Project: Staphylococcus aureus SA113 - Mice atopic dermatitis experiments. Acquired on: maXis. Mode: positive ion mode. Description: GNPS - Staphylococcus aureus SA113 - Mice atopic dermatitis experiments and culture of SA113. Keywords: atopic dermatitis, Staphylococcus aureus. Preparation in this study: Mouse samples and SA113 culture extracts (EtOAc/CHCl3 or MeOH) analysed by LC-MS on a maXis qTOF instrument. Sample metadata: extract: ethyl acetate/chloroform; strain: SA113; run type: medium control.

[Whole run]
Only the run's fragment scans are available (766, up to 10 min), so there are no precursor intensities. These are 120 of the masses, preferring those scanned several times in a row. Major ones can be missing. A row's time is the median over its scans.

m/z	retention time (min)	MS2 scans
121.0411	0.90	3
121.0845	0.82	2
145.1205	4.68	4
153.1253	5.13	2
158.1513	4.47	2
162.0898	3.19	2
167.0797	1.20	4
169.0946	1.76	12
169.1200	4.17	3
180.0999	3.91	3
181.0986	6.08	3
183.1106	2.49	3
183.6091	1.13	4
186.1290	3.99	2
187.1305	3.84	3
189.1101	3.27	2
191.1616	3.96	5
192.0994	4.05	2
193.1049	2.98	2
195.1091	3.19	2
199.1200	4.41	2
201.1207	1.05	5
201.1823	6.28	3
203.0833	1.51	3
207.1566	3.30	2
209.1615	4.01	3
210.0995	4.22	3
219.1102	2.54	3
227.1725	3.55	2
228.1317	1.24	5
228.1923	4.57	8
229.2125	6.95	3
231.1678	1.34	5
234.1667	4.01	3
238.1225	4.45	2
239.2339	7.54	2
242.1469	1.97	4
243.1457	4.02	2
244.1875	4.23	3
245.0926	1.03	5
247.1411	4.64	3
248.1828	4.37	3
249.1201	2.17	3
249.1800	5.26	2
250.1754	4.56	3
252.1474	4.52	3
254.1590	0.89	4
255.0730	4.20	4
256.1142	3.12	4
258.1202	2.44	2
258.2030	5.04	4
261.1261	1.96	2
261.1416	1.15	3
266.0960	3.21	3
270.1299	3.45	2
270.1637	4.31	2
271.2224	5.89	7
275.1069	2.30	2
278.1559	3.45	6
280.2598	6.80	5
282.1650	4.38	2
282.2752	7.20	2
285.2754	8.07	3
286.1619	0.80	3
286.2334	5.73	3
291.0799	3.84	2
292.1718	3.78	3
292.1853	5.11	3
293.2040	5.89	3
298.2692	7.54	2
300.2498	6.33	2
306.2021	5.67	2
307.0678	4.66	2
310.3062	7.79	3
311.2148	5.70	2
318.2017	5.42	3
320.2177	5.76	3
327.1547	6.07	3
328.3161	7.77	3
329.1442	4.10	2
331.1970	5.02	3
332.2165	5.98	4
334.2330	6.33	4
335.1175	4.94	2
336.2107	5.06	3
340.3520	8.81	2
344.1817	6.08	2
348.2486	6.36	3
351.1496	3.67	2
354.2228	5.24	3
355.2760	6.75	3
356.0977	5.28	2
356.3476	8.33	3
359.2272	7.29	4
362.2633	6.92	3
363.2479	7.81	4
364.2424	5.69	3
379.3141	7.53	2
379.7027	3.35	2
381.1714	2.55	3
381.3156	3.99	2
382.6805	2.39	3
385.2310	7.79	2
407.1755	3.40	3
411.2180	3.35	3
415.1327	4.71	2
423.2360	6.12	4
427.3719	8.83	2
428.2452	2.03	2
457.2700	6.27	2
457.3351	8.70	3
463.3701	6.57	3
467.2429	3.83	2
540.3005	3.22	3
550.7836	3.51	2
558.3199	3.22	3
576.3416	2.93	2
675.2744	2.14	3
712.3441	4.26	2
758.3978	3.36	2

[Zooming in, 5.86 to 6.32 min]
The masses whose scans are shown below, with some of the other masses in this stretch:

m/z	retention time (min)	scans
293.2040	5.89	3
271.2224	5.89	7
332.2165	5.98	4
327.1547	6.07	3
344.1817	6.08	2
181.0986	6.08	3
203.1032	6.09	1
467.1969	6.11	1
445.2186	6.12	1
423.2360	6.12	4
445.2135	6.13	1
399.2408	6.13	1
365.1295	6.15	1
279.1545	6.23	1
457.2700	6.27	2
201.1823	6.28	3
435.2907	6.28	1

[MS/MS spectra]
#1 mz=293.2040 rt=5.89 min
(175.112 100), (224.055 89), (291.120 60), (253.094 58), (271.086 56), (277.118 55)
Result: Tentative composition C16H30NaO3+. This ion alone may not settle the call.

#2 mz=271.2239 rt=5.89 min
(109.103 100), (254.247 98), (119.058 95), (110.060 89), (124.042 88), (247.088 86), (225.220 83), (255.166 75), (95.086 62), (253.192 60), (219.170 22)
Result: Tentative composition C16H31O3+. A better scan would help confirm this.

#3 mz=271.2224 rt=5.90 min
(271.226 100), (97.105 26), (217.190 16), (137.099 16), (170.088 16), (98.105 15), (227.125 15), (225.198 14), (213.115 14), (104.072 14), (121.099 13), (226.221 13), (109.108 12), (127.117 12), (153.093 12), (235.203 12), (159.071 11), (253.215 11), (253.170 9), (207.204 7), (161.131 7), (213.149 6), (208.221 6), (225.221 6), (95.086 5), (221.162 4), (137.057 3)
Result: Tentative composition C16H31O3+. A better scan would help confirm this. Much of the strong signal is not assigned to this ion.

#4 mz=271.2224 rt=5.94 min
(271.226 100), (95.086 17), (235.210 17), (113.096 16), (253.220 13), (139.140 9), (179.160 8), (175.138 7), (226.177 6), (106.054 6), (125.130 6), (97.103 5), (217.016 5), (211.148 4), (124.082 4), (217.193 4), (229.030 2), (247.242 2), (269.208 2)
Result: Tentative composition C16H31O3+. A better scan would help confirm this.

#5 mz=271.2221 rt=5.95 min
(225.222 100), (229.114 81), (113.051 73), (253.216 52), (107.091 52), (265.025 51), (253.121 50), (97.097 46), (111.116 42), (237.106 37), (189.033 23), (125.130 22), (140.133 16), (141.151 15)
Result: Neutral losses: H2O to 253.216. Low-mass fragments fit 111.116 C8H15+. No formula scored well. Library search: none.

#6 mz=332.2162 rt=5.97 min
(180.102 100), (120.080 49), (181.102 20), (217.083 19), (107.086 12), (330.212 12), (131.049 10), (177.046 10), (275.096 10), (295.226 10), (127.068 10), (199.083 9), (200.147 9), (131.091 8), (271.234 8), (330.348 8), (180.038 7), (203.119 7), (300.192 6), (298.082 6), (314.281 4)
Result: Tentative composition C20H30NO3+. A better scan would help confirm this.
Peak assignments:
107.086 C8H11+
120.080 C8H10N+
131.049 C9H7O+
180.102 C10H14NO2+ (C10H16O lost)
181.102 C14H13+

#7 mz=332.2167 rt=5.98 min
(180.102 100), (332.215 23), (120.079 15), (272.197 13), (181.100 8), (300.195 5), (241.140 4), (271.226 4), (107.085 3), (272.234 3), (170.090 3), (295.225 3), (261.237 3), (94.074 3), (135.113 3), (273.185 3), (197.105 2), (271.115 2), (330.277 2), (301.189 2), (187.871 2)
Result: Tentative composition C20H30NO3+.
Peak assignments:
180.102 C10H14NO2+ (C10H16O lost)
181.100 C14H13+
300.195 C19H26NO2+ (CH4O lost)

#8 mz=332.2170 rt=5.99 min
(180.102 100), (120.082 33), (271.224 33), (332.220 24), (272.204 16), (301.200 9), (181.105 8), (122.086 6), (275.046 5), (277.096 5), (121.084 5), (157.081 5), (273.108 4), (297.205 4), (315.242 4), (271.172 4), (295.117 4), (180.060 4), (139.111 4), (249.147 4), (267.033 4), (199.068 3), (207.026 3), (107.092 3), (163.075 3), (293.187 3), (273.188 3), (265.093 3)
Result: Tentative composition C20H30NO3+. A better scan would help confirm this.
Peak assignments:
120.082 C8H10N+
180.102 C10H14NO2+ (C10H16O lost)
332.220 C20H30NO3+ precursor

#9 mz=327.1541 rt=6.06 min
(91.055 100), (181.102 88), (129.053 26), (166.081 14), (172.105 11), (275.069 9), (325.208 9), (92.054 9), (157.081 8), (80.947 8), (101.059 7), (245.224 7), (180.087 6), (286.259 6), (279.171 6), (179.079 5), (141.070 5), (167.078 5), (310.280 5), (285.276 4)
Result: Composition C20H23O4+; not identified further. A better scan would help confirm this.
Peak assignments:
91.055 C7H7+
101.059 C5H9O2+
129.053 C6H9O3+ (C14H14O lost)
141.070 C11H9+ (C9H14O4 lost)
181.102 C14H13+ (C6H10O4 lost)
Possible structures for C20H22O4 [M+H]+ (probability):
dibenzyl hexanedioate, O=C(CCCCC(=O)OCc1ccccc1)OCc1ccccc1: 0.30
OC1C(OCc2ccccc2)C=COC1COCc1ccccc1: 0.08
none of these: 0.62

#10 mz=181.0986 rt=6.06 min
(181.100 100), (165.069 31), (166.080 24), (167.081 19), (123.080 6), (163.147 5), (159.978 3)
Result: Composition C14H13+; not identified further.
Peak assignments:
165.069 C13H9+ (CH4 lost)
181.100 C14H13+ precursor
Possible structures for C14H14O [M+H-H2O]+ (probability):
4-methylbenzhydrol, Cc1ccc(C(O)c2ccccc2)cc1: 0.07
(2-methylphenyl)-phenylmethanol, Cc1ccccc1C(O)c1ccccc1: 0.04
none of these: 0.89

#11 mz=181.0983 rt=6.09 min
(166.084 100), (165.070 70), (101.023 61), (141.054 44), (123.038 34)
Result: Composition C14H13+; not identified further. A better scan would help confirm this.

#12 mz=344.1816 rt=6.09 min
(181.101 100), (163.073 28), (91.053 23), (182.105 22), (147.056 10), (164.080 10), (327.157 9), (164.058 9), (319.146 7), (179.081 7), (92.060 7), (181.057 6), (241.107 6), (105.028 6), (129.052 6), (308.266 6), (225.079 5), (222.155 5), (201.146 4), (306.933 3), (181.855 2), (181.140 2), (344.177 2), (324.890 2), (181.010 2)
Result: No formula scored well. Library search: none.

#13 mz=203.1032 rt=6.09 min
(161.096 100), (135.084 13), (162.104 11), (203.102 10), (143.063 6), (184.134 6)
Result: Neutral losses: C2H2O to 161.096. Ranked ion formulas (unconfirmed): C13H15O2+ 0.18. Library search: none.

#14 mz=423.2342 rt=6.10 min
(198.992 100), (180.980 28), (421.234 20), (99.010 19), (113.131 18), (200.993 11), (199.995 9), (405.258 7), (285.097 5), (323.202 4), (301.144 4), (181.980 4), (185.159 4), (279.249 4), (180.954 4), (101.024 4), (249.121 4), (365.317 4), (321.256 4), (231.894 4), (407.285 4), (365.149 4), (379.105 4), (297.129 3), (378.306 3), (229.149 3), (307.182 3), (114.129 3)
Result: [M+H]+ of C20H38O7S; best candidate, uncertain: Docusate, CCCCC(CC)COC(=O)CC(C(=O)OCC(CC)CCCC)S(=O)(=O)O. Likely class: Fatty Acyls. A better scan would help confirm this.
Peak assignments:
101.024 C4H5O3+
180.980 C4H5O6S+
198.992 C4H7O7S+
323.202 C19H31O2S+
Possible structures for C20H38O7S [M+H]+ (probability):
Docusate, CCCCC(CC)COC(=O)CC(C(=O)OCC(CC)CCCC)S(=O)(=O)O: 0.54
CC(COC(=O)CC(C(=O)OCC(C)CC(C)(C)C)S(=O)(=O)O)CC(C)(C)C: 0.03
CC(C)CCCC(C)OC(=O)CC(C(=O)OC(C)CCCC(C)C)S(=O)(=O)O: 0.03
1,4-dioctoxy-1,4-dioxobutane-2-sulfonic acid, CCCCCCCCOC(=O)CC(C(=O)OCCCCCCCC)S(=O)(=O)O: 0.03
1,4-di(octan-3-yloxy)-1,4-dioxobutane-2-sulfonic acid, CCCCCC(CC)OC(=O)CC(C(=O)OC(CC)CCCCC)S(=O)(=O)O: 0.03
none of these: 0.34

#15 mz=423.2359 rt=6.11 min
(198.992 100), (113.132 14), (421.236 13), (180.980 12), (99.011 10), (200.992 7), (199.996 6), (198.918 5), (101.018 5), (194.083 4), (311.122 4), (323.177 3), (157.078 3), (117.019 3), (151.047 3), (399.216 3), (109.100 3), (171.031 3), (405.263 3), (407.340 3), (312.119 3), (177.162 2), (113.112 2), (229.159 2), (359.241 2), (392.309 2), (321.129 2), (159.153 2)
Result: [M+H]+ of C20H38O7S; best candidate, uncertain: Docusate, CCCCC(CC)COC(=O)CC(C(=O)OCC(CC)CCCC)S(=O)(=O)O. Likely class: Fatty Acyls.
Peak assignments:
113.132 C8H17+
180.980 C4H5O6S+
198.992 C4H7O7S+
Possible structures for C20H38O7S [M+H]+ (probability):
Docusate, CCCCC(CC)COC(=O)CC(C(=O)OCC(CC)CCCC)S(=O)(=O)O: 0.58
none of these: 0.42

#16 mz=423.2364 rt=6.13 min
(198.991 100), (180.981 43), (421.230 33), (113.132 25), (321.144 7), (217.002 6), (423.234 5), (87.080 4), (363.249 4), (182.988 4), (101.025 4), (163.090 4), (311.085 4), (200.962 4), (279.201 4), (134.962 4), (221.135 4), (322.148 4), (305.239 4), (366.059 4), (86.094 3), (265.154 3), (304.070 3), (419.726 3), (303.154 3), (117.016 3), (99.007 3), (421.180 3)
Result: [M+H]+ of C20H38O7S; best candidate, uncertain: Docusate, CCCCC(CC)COC(=O)CC(C(=O)OCC(CC)CCCC)S(=O)(=O)O. Likely class: Fatty Acyls. A better scan would help confirm this.
Peak assignments:
87.080 C5H11O+
101.025 C4H5O3+
113.132 C8H17+
180.981 C4H5O6S+
198.991 C4H7O7S+
Possible structures for C20H38O7S [M+H]+ (probability):
Docusate, CCCCC(CC)COC(=O)CC(C(=O)OCC(CC)CCCC)S(=O)(=O)O: 0.58
CC(COC(=O)CC(C(=O)OCC(C)CC(C)(C)C)S(=O)(=O)O)CC(C)(C)C: 0.03
CC(C)CCCC(C)OC(=O)CC(C(=O)OC(C)CCCC(C)C)S(=O)(=O)O: 0.03
1,4-dioctoxy-1,4-dioxobutane-2-sulfonic acid, CCCCCCCCOC(=O)CC(C(=O)OCCCCCCCC)S(=O)(=O)O: 0.03
1,4-di(octan-3-yloxy)-1,4-dioxobutane-2-sulfonic acid, CCCCCC(CC)OC(=O)CC(C(=O)OC(CC)CCCCC)S(=O)(=O)O: 0.03
none of these: 0.30

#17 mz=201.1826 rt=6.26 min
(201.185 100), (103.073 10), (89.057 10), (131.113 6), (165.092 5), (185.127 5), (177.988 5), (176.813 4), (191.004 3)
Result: Composition C12H25O2+; not identified further. A better scan would help confirm this.

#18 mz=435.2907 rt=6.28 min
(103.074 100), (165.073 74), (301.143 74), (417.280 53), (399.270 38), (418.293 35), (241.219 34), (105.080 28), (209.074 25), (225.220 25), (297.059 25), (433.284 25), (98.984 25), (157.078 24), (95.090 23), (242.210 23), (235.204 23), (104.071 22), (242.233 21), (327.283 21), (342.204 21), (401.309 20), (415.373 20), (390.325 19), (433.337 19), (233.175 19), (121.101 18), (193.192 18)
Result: Neutral losses: H2S to 401.309. Low-mass fragments fit 104.071 C4H10NO2+. No formula scored well. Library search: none.

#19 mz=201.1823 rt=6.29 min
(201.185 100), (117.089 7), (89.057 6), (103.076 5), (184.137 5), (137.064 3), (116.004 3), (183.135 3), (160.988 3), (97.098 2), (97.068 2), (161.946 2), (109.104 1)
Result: Likely formula C12H24O2 ([M+H]+, ion C12H25O2+).

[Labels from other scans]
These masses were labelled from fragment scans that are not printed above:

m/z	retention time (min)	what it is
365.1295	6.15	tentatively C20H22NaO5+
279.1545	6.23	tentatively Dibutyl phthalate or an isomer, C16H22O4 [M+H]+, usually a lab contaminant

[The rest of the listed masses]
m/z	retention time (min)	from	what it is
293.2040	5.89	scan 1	tentatively C16H30NaO3+
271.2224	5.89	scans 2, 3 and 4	tentatively C16H31O3+
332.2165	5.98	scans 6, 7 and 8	tentatively C20H30NO3+
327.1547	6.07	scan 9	probably C20H23O4+
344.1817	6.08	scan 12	unknown
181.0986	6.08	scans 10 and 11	C14H13+
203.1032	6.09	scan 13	unknown
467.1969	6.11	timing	probably [M+2Na-H]+ of the molecule that gives 423.2360 (tentatively Docusate), usually a lab contaminant
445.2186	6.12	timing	probably [M+Na]+ of the molecule that gives 423.2360 (tentatively Docusate), usually a lab contaminant
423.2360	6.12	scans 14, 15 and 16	tentatively Docusate, C20H38O7S [M+H]+, usually a lab contaminant
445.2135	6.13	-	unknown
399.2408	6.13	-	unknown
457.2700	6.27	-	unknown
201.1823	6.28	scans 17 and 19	probably C12H24O2 [M+H]+
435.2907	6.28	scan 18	unknown

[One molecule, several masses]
- At 6.12 min, 3 masses probably come from one molecule, tentatively Docusate (C20H38O7S), usually a lab contaminant: 423.2360 [M+H]+, 445.2186 [M+Na]+ and 467.1969 [M+2Na-H]+.